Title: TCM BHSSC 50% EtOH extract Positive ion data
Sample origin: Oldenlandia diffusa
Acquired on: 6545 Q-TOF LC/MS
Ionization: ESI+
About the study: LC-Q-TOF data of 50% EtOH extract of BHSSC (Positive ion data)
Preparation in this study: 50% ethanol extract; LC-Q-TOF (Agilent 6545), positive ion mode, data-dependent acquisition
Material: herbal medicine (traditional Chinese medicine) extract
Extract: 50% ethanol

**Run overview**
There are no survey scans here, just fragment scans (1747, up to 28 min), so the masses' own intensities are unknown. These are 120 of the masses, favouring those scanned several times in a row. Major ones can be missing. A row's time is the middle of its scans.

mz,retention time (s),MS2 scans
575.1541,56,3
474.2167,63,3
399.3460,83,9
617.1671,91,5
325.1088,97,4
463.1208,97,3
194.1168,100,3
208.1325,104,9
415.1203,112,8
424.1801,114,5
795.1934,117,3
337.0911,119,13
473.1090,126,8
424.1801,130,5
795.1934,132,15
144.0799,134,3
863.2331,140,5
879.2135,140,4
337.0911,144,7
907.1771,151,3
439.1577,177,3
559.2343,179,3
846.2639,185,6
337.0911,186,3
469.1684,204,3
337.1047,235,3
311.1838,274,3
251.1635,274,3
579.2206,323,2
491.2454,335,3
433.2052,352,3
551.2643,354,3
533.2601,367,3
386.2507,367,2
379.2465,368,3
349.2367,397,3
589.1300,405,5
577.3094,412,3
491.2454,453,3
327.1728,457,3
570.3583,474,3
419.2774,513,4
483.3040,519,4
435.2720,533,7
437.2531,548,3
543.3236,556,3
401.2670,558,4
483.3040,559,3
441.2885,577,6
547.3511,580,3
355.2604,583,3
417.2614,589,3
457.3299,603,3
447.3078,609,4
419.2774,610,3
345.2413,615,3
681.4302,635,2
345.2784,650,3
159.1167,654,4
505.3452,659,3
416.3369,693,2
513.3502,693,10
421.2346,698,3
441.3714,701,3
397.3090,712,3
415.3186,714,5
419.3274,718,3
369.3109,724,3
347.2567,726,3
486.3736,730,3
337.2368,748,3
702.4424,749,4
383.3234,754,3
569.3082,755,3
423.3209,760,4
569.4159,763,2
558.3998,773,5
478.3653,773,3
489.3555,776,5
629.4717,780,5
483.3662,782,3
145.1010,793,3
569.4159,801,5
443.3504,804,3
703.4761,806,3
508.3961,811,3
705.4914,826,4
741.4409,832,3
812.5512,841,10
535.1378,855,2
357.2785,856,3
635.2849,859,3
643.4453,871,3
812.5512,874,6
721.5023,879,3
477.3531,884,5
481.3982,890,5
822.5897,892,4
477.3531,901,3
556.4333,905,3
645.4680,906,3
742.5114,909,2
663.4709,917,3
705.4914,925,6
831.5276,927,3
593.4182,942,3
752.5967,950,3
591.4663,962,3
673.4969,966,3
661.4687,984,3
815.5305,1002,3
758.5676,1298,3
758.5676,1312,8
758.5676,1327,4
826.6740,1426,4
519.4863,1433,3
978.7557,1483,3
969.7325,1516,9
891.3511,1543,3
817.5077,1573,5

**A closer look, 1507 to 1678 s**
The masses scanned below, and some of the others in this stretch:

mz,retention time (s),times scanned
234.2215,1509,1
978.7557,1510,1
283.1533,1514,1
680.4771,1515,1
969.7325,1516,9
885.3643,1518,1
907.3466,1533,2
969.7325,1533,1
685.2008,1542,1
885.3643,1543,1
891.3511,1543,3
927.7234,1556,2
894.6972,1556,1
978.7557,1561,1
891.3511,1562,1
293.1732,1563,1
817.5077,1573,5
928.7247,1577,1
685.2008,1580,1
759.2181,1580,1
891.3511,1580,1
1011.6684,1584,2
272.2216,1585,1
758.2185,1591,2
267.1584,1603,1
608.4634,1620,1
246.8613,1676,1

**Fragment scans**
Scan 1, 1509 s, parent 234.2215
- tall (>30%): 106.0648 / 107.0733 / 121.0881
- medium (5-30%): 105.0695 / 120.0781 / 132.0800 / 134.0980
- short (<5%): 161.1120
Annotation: Ion C16H28N+, likely [M+H]+ of C16H27N; structure open.
Fragment ions: 105.0695 C8H9+ (C8H19N lost); 106.0648 C7H8N+ (C9H20 lost)
Ranked candidates for C16H27N [M+H]+: 16% 2,4-dimethyl-N-octylaniline, CCCCCCCCNc1ccc(C)cc1C; 4% 3,4-dimethyl-N-octylaniline, CCCCCCCCNc1ccc(C)c(C)c1; 3% 2,5-dimethyl-N-octylaniline, CCCCCCCCNc1cc(C)ccc1C; 77% other

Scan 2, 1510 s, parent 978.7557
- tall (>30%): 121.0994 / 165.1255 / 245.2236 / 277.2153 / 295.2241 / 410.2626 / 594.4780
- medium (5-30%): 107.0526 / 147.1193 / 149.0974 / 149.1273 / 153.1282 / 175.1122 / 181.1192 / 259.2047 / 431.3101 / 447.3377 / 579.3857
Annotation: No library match. No confident formula. Fragments with one fitting formula: 153.1282 C10H17O+, 149.1273 C6H17N2O2+.

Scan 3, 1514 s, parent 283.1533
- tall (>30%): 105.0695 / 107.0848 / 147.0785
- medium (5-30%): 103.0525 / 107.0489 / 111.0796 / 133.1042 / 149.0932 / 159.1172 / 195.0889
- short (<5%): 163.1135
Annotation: Best ion formula, uncertain: C15H23O5+.
Fragment ions: 103.0525 C8H7+ (C7H16O5 lost); 105.0695 C8H9+ (C7H14O5 lost); 107.0489 C7H7O+ (C8H16O4 lost); 107.0848 C8H11+ (C7H12O5 lost); 111.0796 C7H11O+ (C8H12O4 lost); 147.0785 C10H11O+ (C5H12O4 lost); 159.1172 C12H15+ (C3H8O5 lost)

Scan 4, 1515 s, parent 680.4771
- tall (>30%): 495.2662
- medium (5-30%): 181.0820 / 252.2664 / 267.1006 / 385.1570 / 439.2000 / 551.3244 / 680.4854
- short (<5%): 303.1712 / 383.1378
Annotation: [M+NH4]+ of C42H63O4P; a weak lead is Tris(2,4-di-tert-butylphenyl)phosphate, CC(C)(C)c1ccc(OP(=O)(Oc2ccc(C(C)(C)C)cc2C(C)(C)C)Oc2ccc(C(C)(C)C)cc2C(C)(C)C)c(C(C)(C)C)c1 or something close to it.
Fragment ions: 252.2664 C17H34N+; 385.1570 C22H26O4P+; 439.2000 C26H32O4P+; 495.2662 C30H40O4P+ (C12H27N lost); 551.3244 C34H48O4P+ (C8H19N lost); 680.4854 precursor
Ranked candidates for C42H63O4P [M+NH4]+: 22% Tris(2,4-di-tert-butylphenyl)phosphate, CC(C)(C)c1ccc(OP(=O)(Oc2ccc(C(C)(C)C)cc2C(C)(C)C)Oc2ccc(C(C)(C)C)cc2C(C)(C)C)c(C(C)(C)C)c1; 3% tris(3,5-ditert-butylphenyl) phosphate, CC(C)(C)c1cc(OP(=O)(Oc2cc(C(C)(C)C)cc(C(C)(C)C)c2)Oc2cc(C(C)(C)C)cc(C(C)(C)C)c2)cc(C(C)(C)C)c1; 75% other

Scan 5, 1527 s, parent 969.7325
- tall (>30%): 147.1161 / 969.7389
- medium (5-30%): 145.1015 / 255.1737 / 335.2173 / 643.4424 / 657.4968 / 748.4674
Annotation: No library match. No confident formula. Fragments with one fitting formula: 147.1161 C11H15+, 145.1015 C11H13+.

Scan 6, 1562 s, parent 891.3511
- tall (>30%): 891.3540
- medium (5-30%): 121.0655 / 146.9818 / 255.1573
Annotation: Best ion formula, uncertain: C53H58NaO7P2+. Another ion of the same compound would help confirm this.
Fragment ions: 121.0655 C8H9O+; 146.9818 C2H5NaO4P+; 891.3540 precursor

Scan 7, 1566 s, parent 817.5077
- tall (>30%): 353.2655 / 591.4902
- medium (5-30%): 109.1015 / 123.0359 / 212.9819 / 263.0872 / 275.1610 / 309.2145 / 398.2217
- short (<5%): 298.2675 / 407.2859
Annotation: A weak lead: SQDG 32:0, C41H78O12S, [M+Na]+. This scan alone may not settle the call.
Fragment ions: 109.1015 C8H13+; 212.9819 C6H6NaO5S+

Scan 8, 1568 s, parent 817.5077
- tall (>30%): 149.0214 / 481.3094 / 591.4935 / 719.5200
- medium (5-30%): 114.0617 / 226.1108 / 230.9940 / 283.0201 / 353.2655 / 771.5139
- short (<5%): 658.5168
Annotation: A weak lead: SQDG 32:0, C41H78O12S, [M+Na]+. This scan alone may not settle the call.
Fragment ions: 481.3094 C25H46NaO7+; 719.5200 C37H76NaO11+ (C4H2OS lost); 771.5139 C40H76NaO12+ (CH2S lost)

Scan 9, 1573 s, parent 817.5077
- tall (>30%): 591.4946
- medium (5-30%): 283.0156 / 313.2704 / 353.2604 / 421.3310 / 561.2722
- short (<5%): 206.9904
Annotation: A weak lead: SQDG 32:0, C41H78O12S, [M+Na]+.
Fragment ions: 313.2704 C19H37O3+; 561.2722 C25H46NaO10S+

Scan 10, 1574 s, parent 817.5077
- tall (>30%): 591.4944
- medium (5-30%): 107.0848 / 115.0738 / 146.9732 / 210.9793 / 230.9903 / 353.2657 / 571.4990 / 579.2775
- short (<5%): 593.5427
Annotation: A weak lead: SQDG 32:0, C41H78O12S, [M+Na]+.
Fragment ions: 107.0848 C8H11+; 115.0738 C6H11O2+; 146.9732 C4H3O4S+; 571.4990 C36H68NaO3+

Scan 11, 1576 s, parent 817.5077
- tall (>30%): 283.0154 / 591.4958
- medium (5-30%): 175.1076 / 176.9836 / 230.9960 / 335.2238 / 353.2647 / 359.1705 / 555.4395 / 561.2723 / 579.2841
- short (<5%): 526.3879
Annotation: A weak lead: SQDG 32:0, C41H78O12S, [M+Na]+. This scan alone may not settle the call.
Fragment ions: 175.1076 C10H16NaO+; 335.2238 C17H35O4S+; 561.2723 C25H46NaO10S+

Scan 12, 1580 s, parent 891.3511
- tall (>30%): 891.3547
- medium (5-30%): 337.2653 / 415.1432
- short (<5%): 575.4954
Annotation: Best ion formula, uncertain: C53H58NaO7P2+. Another ion of the same compound would help confirm this.

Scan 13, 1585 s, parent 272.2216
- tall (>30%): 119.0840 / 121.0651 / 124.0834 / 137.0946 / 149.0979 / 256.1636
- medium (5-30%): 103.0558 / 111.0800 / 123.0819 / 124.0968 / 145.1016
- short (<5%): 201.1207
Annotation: Best ion formula, uncertain: C15H30NO3+.
Fragment ions: 111.0800 C7H11O+ (C8H19NO2 lost); 119.0840 C9H11+; 121.0651 C8H9O+; 137.0946 C9H13O+; 145.1016 C11H13+

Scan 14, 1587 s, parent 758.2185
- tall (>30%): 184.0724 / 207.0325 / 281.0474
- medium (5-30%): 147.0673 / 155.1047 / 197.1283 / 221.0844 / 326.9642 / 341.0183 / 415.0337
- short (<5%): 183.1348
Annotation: Likely siloxane background ion. This scan alone may not settle the call.

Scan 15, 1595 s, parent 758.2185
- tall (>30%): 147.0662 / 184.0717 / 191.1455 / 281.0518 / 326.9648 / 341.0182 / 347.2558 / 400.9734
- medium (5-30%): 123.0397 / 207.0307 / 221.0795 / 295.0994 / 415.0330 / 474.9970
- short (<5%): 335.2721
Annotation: Likely siloxane background ion.

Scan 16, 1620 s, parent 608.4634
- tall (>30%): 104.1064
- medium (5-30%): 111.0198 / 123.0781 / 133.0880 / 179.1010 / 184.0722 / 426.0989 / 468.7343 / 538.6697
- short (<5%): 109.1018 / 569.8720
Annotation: Likely the lipid LPC 24:0 (C32H66NO7P, [M+H]+).
Fragment ions: 104.1064 C5H14NO+; 109.1018 C8H13+; 111.0198 C2H8O3P+; 184.0722 C5H15NO4P+

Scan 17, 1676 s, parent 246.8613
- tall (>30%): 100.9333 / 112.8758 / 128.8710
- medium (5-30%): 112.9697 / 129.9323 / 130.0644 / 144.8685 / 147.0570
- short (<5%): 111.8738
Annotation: Likely inorganic or metal-containing ion.

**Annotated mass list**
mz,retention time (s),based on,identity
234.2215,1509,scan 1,probably C16H27N [M+H]+
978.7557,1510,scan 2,no label
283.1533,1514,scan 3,tentatively C15H23O5+
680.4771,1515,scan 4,"tentatively Tris(2,4-di-tert-butylphenyl)phosphate or an isomer, C42H63O4P [M+NH4]+, usually a lab contaminant"
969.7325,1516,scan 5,no label
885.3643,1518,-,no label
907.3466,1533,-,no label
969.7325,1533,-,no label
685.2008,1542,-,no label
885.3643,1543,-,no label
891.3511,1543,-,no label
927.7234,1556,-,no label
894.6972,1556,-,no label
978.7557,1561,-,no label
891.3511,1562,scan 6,tentatively C53H58NaO7P2+
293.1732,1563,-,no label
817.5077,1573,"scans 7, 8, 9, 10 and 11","tentatively SQDG 32:0, C41H78O12S [M+Na]+"
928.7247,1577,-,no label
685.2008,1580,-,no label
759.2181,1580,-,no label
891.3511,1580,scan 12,tentatively C53H58NaO7P2+
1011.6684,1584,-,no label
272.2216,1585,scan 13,tentatively C15H30NO3+
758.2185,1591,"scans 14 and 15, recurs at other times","probably a siloxane background ion (perhaps background, or a peak's tail)"
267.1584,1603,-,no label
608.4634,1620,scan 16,"likely LPC 24:0, C32H66NO7P [M+H]+"
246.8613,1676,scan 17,probably an inorganic or metal-containing ion